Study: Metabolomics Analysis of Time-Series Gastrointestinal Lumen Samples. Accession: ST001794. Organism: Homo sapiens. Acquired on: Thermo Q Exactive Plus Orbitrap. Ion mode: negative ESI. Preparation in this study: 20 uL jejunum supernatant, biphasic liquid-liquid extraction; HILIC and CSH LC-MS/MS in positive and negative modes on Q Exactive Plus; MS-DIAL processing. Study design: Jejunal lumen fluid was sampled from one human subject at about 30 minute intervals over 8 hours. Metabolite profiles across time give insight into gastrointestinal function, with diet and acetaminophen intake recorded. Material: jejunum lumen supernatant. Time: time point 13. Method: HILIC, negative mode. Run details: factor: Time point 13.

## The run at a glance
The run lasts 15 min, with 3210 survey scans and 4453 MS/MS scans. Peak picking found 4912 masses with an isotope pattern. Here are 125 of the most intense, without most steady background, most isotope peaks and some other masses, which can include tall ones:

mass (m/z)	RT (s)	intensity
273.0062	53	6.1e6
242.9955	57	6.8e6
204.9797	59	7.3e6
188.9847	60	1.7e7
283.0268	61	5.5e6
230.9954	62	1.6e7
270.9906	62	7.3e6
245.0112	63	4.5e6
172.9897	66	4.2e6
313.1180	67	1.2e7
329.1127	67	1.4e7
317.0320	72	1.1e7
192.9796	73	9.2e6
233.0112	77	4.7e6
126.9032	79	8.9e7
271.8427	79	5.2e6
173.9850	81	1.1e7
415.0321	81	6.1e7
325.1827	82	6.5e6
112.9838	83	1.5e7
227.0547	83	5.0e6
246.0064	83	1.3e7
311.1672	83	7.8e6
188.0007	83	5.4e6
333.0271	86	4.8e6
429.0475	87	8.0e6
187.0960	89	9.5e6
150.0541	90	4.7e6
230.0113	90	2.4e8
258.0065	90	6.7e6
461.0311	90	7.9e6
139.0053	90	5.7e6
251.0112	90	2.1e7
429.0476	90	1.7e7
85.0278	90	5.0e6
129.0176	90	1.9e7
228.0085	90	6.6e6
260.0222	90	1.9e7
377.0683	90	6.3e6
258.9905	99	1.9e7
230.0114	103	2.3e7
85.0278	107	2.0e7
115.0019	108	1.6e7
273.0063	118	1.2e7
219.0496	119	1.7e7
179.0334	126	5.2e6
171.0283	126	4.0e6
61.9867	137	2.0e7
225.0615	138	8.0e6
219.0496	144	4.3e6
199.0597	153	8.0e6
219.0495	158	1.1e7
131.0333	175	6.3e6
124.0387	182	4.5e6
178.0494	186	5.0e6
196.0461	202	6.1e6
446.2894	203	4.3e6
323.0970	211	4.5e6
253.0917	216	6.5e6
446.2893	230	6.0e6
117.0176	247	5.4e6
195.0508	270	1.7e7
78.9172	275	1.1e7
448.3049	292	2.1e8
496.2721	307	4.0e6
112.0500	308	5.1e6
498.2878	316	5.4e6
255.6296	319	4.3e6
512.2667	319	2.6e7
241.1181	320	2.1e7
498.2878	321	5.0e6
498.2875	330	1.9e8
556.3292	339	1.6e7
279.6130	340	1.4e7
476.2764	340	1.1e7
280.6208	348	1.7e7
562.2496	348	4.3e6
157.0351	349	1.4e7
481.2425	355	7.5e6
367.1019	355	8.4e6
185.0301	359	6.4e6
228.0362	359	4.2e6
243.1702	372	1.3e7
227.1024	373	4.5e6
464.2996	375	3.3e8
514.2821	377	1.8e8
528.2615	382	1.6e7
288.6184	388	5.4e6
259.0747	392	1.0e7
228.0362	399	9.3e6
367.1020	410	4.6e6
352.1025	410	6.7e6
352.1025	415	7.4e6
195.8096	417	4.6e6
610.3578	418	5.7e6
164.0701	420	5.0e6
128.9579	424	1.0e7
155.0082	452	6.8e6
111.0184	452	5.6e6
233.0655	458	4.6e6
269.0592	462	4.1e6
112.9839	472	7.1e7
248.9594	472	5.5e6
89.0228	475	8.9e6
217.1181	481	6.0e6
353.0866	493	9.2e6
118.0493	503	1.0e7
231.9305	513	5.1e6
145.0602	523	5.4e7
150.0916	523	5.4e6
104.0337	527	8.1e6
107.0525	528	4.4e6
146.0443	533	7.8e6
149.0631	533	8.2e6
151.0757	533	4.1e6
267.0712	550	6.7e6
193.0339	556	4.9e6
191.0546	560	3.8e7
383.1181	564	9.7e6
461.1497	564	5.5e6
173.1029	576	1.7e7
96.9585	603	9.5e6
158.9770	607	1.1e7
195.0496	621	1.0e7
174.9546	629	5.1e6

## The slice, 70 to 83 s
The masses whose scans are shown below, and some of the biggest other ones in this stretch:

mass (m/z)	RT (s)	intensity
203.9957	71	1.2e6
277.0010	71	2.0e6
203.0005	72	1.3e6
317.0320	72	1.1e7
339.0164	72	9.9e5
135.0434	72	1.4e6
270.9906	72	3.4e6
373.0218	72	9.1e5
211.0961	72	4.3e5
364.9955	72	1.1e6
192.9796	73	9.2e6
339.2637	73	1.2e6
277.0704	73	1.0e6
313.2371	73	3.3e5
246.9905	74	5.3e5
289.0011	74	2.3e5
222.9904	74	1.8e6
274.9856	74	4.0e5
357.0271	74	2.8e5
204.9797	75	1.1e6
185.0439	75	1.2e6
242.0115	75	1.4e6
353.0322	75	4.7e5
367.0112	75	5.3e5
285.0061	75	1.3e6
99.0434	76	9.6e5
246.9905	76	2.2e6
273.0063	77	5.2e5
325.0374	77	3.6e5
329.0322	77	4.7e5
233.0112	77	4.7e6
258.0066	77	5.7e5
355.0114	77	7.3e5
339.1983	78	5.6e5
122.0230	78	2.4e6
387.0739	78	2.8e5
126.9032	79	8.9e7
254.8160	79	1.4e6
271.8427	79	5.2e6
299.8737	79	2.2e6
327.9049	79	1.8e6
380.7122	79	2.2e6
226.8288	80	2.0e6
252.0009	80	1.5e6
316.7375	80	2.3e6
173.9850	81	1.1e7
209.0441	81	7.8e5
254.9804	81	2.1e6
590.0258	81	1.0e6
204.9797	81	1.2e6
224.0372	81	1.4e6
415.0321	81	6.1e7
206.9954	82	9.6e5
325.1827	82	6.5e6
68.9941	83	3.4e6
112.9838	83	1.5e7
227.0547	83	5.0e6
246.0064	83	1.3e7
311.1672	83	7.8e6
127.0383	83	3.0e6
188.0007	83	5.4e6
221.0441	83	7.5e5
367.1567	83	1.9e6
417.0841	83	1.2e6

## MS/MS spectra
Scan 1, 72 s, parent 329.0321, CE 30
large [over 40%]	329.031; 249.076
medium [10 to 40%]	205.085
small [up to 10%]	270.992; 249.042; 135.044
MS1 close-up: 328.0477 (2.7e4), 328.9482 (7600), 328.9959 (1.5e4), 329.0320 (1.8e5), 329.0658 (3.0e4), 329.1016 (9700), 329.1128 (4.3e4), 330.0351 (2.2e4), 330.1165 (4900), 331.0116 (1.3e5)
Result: Ion formula C13H13O8S-; adduct and structure open. A better scan would help confirm this. Confidence 0.95.
Peak assignments: 135.044: C8H7O2- | 205.085: C12H13O3- | 249.076: C13H13O5- | 329.031: precursor

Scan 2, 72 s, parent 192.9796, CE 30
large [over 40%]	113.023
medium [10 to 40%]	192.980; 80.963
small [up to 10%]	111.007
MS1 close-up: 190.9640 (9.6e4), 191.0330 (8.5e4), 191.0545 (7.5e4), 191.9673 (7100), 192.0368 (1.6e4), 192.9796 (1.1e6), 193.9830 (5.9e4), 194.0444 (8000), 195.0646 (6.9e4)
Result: Best ion formula, uncertain: C5H5O6S-. Confidence 0.64.
Peak assignments: 80.963: HO3S- | 111.007: C5H3O3- | 113.023: C5H5O3- | 192.980: precursor

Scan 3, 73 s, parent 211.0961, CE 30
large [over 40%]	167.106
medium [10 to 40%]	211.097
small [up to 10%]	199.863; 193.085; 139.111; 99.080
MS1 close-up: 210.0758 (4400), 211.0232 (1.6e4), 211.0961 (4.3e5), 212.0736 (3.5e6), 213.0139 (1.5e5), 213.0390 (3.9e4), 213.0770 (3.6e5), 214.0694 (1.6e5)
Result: Best ion formula, uncertain: C11H15O4-. Confidence 0.63.
Structure candidates for C11H16O4 [M-H]-, most likely first: Methylenolactocin, C=C1C(=O)OC(CCCCC)C1C(=O)O (0.16) | 4-pentyl-3,3a,4,6a-tetrahydrofuro[2,3-c]furan-2,6-dione, CCCCCC1OC(=O)C2OC(=O)CC12 (0.07) | none of these (0.77)
Peak assignments: 167.106: C10H15O2- | 193.085: C11H13O3- | 211.097: precursor

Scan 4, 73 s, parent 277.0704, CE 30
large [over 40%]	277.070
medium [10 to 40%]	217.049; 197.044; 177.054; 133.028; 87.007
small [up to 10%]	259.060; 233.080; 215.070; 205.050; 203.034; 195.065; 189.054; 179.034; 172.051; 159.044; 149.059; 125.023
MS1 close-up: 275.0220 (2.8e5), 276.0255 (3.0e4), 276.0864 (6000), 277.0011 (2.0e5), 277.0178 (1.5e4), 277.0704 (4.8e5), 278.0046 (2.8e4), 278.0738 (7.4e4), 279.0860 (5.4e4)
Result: Ion formula C14H13O6-; adduct and structure open. Confidence 0.99.
Peak assignments: 87.007: C3H3O3- | 125.023: C6H5O3- | 133.028: C8H5O2- | 149.059: C9H9O2- | 177.054: C10H9O3- | 189.054: C11H9O3- | 195.065: C10H11O4- | 197.044: C9H9O5- | 215.070: C13H11O3- | 217.049: C12H9O4- | 233.080: C13H13O4- | 259.060: C14H11O5- | 277.070: precursor

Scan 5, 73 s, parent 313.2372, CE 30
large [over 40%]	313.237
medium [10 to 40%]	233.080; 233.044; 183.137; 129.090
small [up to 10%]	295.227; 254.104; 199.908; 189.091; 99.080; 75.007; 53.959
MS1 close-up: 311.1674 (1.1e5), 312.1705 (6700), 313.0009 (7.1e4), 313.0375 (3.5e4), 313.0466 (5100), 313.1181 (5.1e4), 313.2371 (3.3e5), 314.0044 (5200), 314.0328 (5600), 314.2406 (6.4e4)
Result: Ion formula C18H33O4-; adduct and structure open.

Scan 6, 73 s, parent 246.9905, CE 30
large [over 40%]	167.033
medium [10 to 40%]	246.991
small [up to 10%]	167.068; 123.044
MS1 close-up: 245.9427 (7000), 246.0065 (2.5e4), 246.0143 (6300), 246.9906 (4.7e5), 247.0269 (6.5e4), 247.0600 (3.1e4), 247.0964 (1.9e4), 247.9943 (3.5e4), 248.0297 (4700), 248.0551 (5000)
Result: Likely formula C8H8O7S ([M-H]-, ion C8H7O7S-). Confidence 0.99.
Structure candidates for C8H8O7S [M-H]-, most likely first: 2-[4-hydroxy-3-(sulfooxy)phenyl]acetic acid, O=C(O)Cc1ccc(O)c(OS(=O)(=O)O)c1 (0.12) | vanillic acid sulfateacid lactone, COc1cc(C(=O)O)ccc1OS(=O)(=O)O (0.07) | 4-methoxy-3-(sulfooxy)benzoic acid, COc1ccc(C(=O)O)cc1OS(=O)(=O)O (0.05) | none of these (0.76)
Peak assignments: 123.044: C7H7O2- | 167.033: C8H7O4- | 246.991: precursor

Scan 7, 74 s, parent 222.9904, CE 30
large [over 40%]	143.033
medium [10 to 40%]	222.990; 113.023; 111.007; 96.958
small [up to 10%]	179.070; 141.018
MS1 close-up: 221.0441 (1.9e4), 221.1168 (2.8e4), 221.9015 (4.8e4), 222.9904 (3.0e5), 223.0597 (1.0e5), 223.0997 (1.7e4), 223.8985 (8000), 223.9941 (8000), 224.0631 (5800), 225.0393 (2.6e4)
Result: Best ion formula, uncertain: C6H7O7S-. Confidence 0.64.
Peak assignments: 96.958: HO4S- | 111.007: C5H3O3- | 113.023: C5H5O3- | 141.018: C6H5O4- | 143.033: C6H7O4- | 222.990: precursor

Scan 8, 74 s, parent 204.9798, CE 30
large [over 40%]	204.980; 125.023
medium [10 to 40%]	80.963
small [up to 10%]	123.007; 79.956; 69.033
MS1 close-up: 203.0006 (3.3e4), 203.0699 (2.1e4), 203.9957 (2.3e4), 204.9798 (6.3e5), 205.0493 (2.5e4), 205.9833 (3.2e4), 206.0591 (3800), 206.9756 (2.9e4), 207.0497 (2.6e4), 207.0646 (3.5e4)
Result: Likely formula C6H6O6S ([M-H]-, ion C6H5O6S-). Confidence 0.98. Likely class: Organic sulfuric acids and derivatives.
Structure candidates for C6H6O6S [M-H]-, most likely first: Pyrogallol-2-O-sulfate, O=S(=O)(O)Oc1c(O)cccc1O (0.06) | 4-hydroxycatechol sulfate, O=S(=O)(O)Oc1cc(O)ccc1O (0.06) | Pyrogallol-1-O-sulphate, O=S(=O)(O)Oc1cccc(O)c1O (0.04) | (3,4-dihydroxyphenyl) hydrogen sulfate, O=S(=O)(O)Oc1ccc(O)c(O)c1 (in silico) (0.04) | none of these (0.80)
Peak assignments: 80.963: HO3S- | 125.023: C6H5O3- | 204.980: precursor

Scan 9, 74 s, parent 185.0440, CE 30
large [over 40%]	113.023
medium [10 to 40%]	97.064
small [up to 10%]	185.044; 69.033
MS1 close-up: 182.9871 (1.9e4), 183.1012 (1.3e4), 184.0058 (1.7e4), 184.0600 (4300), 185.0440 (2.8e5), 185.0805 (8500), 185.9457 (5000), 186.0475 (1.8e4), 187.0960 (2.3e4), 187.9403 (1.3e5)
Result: Likely formula C8H10O5 ([M-H]-, ion C8H9O5-). Confidence 0.85.
Structure candidates for C8H10O5 [M-H]-, most likely first: 3-(2,6-dioxooxan-3-yl)propanoic acid, O=C(O)CCC1CCC(=O)OC1=O (0.11) | none of these (0.89)
Peak assignments: 69.033: C4H5O- | 97.064: C6H9O- | 113.023: C5H5O3- | 185.044: precursor

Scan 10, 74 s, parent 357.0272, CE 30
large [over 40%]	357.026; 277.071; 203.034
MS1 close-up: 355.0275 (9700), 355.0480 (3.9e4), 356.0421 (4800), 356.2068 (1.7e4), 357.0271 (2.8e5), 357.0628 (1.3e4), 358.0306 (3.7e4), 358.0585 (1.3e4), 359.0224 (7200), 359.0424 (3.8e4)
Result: Ion formula C14H13O9S-; adduct and structure open. Another ion of the same compound would help confirm this. Confidence 0.93.
Peak assignments: 203.034: C11H7O4- | 277.071: C14H13O6- | 357.026: precursor

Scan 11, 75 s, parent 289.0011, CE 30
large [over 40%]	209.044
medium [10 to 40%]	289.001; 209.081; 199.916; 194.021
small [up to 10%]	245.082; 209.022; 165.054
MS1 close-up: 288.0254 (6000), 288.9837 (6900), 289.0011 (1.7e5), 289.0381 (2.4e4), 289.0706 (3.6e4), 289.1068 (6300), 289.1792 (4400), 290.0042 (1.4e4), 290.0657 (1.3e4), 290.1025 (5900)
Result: Ion formula C10H9O8S-; adduct and structure open. Confidence 1.00.
Peak assignments: 165.054: C9H9O3- | 209.044: C10H9O5- | 289.001: precursor

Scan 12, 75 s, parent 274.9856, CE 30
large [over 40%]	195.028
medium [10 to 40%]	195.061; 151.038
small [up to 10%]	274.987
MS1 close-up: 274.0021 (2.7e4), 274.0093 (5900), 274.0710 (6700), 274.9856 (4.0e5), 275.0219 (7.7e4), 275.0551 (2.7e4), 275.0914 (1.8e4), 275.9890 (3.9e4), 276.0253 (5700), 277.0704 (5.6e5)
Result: Likely formula C9H8O8S ([M-H]-, ion C9H7O8S-). Confidence 1.00.
Structure candidates for C9H8O8S [M-H]-, most likely first: 3-[4-hydroxy-3-(sulfooxy)phenyl]-2-oxopropanoic acid, O=C(O)C(=O)Cc1ccc(O)c(OS(=O)(=O)O)c1 (0.13) | 3-(4,5-dihydroxy-2-sulfooxyphenyl)prop-2-enoic acid, O=C(O)C=Cc1cc(O)c(O)cc1OS(=O)(=O)O (0.03) | none of these (0.84)
Peak assignments: 151.038: C8H7O3- | 195.028: C9H7O5-

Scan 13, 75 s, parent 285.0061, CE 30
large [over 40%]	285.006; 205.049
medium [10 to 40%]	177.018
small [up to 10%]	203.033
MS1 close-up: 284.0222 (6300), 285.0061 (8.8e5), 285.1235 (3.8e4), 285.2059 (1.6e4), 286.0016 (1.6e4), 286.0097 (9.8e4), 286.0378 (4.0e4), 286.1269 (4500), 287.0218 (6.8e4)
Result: Likely formula C11H10O7S ([M-H]-, ion C11H9O7S-). Confidence 0.98.
Peak assignments: 177.018: C9H5O4- | 203.033: C11H7O4- | 205.049: C11H9O4- | 285.006: precursor

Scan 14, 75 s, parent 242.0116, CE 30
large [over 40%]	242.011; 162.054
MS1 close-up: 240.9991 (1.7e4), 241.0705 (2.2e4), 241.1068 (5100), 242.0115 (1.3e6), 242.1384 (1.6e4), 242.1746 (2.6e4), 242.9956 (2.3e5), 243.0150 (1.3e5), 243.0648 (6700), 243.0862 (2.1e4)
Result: Likely formula C9H9NO5S ([M-H]-, ion C9H8NO5S-). Confidence 0.86.
Peak assignments: 162.054: C9H8NO2- | 242.011: precursor

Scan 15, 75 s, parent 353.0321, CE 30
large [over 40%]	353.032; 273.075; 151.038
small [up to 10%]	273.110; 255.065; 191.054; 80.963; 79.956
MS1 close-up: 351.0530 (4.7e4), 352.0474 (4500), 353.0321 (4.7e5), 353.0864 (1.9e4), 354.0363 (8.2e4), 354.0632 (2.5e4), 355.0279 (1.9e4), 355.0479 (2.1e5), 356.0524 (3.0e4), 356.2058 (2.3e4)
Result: Likely formula C15H14O8S ([M-H]-, ion C15H13O8S-). Confidence 0.99.
Peak assignments: 80.963: HO3S- | 151.038: C8H7O3- | 255.065: C15H11O4- | 273.075: C15H13O5- | 353.032: precursor

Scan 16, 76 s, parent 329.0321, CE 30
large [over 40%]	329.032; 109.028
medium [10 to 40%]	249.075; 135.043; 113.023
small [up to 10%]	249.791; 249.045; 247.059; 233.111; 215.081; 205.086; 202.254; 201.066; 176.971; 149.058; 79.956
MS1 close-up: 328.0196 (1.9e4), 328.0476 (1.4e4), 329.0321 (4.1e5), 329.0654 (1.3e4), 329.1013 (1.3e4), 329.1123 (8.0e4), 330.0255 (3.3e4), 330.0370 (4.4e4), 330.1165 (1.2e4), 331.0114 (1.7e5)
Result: Likely formula C13H14O8S ([M-H]-, ion C13H13O8S-). Confidence 0.90.
Peak assignments: 109.028: C6H5O2- | 113.023: C5H5O3- | 135.043: C8H7O2- | 149.058: C9H9O2- | 205.086: C12H13O3- | 247.059: C13H11O5- | 249.075: C13H13O5- | 329.032: precursor

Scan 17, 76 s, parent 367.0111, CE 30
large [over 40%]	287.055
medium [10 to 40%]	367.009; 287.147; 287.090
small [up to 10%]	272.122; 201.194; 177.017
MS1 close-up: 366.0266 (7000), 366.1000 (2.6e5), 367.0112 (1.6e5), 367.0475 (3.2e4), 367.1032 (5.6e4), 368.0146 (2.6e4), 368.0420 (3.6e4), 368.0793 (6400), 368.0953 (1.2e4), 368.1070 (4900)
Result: Likely formula C15H12O9S ([M-H]-, ion C15H11O9S-). Confidence 0.97.
Peak assignments: 177.017: C9H5O4- | 287.055: C15H11O6- | 367.009: precursor

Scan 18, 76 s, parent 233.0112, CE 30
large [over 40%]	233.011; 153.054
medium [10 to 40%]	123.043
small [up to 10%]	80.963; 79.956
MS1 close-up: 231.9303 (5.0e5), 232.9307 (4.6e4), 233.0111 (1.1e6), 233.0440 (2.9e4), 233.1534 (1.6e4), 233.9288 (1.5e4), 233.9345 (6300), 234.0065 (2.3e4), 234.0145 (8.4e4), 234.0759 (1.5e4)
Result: Likely formula C8H10O6S ([M-H]-, ion C8H9O6S-). Confidence 0.99.
Structure candidates for C8H10O6S [M-H]-, most likely first: Hydroxy Tyrosol 4-Sulfate, O=S(=O)(O)Oc1ccc(CCO)cc1O (0.09) | Hydroxytyrosol 3'-sulfate, O=S(=O)(O)Oc1cc(CCO)ccc1O (0.06) | none of these (0.85)
Peak assignments: 80.963: HO3S- | 123.043: C7H7O2- | 153.054: C8H9O3- | 233.011: precursor

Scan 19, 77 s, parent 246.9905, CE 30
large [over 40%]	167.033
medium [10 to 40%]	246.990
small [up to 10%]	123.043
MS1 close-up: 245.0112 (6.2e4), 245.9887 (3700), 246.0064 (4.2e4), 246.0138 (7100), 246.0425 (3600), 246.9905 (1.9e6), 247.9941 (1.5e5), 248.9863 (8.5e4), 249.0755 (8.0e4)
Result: Likely formula C8H8O7S ([M-H]-, ion C8H7O7S-). Confidence 0.99.
Structure candidates for C8H8O7S [M-H]-, most likely first: 2-[4-hydroxy-3-(sulfooxy)phenyl]acetic acid, O=C(O)Cc1ccc(O)c(OS(=O)(=O)O)c1 (0.12) | vanillic acid sulfateacid lactone, COc1cc(C(=O)O)ccc1OS(=O)(=O)O (0.07) | 4-methoxy-3-(sulfooxy)benzoic acid, COc1ccc(C(=O)O)cc1OS(=O)(=O)O (0.05) | none of these (0.76)
Peak assignments: 123.043: C7H7O2- | 167.033: C8H7O4- | 246.990: precursor

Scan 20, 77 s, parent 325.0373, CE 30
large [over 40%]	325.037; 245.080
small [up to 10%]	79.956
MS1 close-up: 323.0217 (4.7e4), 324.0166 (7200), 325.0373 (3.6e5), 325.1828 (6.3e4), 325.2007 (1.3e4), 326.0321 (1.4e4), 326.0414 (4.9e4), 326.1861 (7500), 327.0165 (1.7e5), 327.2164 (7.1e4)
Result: Likely formula C14H14O7S ([M-H]-, ion C14H13O7S-). Confidence 0.87.
Peak assignments: 245.080: C14H13O4- | 325.037: precursor

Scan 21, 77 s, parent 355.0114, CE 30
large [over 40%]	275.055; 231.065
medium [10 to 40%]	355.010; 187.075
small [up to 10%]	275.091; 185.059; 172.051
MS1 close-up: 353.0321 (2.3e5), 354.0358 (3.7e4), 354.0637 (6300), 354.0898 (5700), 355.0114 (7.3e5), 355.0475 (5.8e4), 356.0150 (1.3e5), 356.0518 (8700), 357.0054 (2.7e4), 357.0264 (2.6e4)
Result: Likely formula C14H12O9S ([M-H]-, ion C14H11O9S-). Confidence 0.98.
Peak assignments: 187.075: C12H11O2- | 231.065: C13H11O4- | 275.055: C14H11O6- | 355.010: precursor

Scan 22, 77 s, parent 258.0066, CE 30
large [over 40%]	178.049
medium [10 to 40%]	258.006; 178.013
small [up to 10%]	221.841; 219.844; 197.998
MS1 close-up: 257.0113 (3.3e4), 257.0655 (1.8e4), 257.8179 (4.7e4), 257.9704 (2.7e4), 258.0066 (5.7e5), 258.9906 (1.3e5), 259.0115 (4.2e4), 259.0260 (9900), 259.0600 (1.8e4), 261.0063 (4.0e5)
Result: Likely formula C9H9NO6S ([M-H]-, ion C9H8NO6S-). Confidence 0.96.
Peak assignments: 178.049: C9H8NO3- | 258.006: precursor

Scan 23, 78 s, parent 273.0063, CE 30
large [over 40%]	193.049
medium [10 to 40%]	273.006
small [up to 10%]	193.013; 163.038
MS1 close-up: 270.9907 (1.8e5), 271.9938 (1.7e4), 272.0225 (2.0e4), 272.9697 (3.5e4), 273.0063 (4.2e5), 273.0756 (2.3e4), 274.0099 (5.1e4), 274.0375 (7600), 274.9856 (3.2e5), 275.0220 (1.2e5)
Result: Likely formula C10H10O7S ([M-H]-, ion C10H9O7S-). Confidence 0.80.
Structure candidates for C10H10O7S [M-H]-, most likely first: ferulic acid 4-sulfate, COc1cc(C=CC(=O)O)ccc1OS(=O)(=O)O (0.07) | methyl 3-(4-hydroxy-3-sulfooxyphenyl)prop-2-enoate, COC(=O)C=Cc1ccc(O)c(OS(=O)(=O)O)c1 (0.04) | none of these (0.89)
Peak assignments: 193.013: C9H5O5- | 193.049: C10H9O4- | 273.006: precursor

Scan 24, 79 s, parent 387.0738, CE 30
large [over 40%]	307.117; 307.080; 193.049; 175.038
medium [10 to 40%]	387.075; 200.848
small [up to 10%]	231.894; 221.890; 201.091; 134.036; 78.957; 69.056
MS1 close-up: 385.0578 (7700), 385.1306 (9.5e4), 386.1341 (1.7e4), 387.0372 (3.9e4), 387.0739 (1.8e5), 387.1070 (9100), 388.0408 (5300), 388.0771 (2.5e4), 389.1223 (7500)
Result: Mass differences fit SO3 to 307.117. Formula candidates: C16H19O9S-, score 0.43.

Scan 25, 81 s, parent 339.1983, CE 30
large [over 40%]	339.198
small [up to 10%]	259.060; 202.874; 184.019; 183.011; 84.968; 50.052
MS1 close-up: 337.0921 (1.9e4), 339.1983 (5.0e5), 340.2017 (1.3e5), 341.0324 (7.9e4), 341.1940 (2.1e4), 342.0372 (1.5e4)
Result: Best ion formula, uncertain: C19H31O3S-. A better scan would help confirm this.

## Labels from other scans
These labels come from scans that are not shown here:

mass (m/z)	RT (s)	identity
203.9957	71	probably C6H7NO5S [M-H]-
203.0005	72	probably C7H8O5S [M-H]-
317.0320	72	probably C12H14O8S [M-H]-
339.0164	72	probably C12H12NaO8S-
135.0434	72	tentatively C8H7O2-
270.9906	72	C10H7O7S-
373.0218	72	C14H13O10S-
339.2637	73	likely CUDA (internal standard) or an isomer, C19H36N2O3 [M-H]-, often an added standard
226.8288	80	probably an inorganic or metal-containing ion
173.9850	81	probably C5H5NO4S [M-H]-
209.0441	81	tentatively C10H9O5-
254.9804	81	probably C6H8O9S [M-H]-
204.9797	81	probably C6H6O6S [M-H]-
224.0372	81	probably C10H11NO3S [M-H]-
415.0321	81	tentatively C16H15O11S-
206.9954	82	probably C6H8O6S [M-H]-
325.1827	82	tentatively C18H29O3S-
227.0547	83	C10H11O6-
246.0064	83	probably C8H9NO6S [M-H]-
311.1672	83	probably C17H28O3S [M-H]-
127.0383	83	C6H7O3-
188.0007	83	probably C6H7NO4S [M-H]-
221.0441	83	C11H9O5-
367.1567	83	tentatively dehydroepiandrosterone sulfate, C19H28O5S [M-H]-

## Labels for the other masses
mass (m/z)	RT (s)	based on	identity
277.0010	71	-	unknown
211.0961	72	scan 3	tentatively C11H15O4-
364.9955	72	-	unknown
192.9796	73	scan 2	tentatively C5H5O6S-
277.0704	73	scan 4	C14H13O6-
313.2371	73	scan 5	probably C18H33O4-
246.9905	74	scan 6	probably C8H8O7S [M-H]-
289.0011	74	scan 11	C10H9O8S-
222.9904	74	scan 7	tentatively C6H7O7S-
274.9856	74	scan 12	probably C9H8O8S [M-H]-
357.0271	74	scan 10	probably C14H13O9S-
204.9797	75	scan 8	probably C6H6O6S [M-H]-
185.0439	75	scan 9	probably C8H10O5 [M-H]-
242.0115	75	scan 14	probably C9H9NO5S [M-H]-
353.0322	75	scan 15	probably C15H14O8S [M-H]-
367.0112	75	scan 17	probably C15H12O9S [M-H]-
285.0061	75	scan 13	probably C11H10O7S [M-H]-
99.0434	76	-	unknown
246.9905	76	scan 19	probably C8H8O7S [M-H]-
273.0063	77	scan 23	probably C10H10O7S [M-H]-
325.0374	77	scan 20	probably C14H14O7S [M-H]-
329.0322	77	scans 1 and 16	probably C13H14O8S [M-H]-
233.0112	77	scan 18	probably C8H10O6S [M-H]-
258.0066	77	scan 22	probably C9H9NO6S [M-H]-
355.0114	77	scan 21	probably C14H12O9S [M-H]-
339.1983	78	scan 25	tentatively C19H31O3S-
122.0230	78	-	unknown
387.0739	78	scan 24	unknown
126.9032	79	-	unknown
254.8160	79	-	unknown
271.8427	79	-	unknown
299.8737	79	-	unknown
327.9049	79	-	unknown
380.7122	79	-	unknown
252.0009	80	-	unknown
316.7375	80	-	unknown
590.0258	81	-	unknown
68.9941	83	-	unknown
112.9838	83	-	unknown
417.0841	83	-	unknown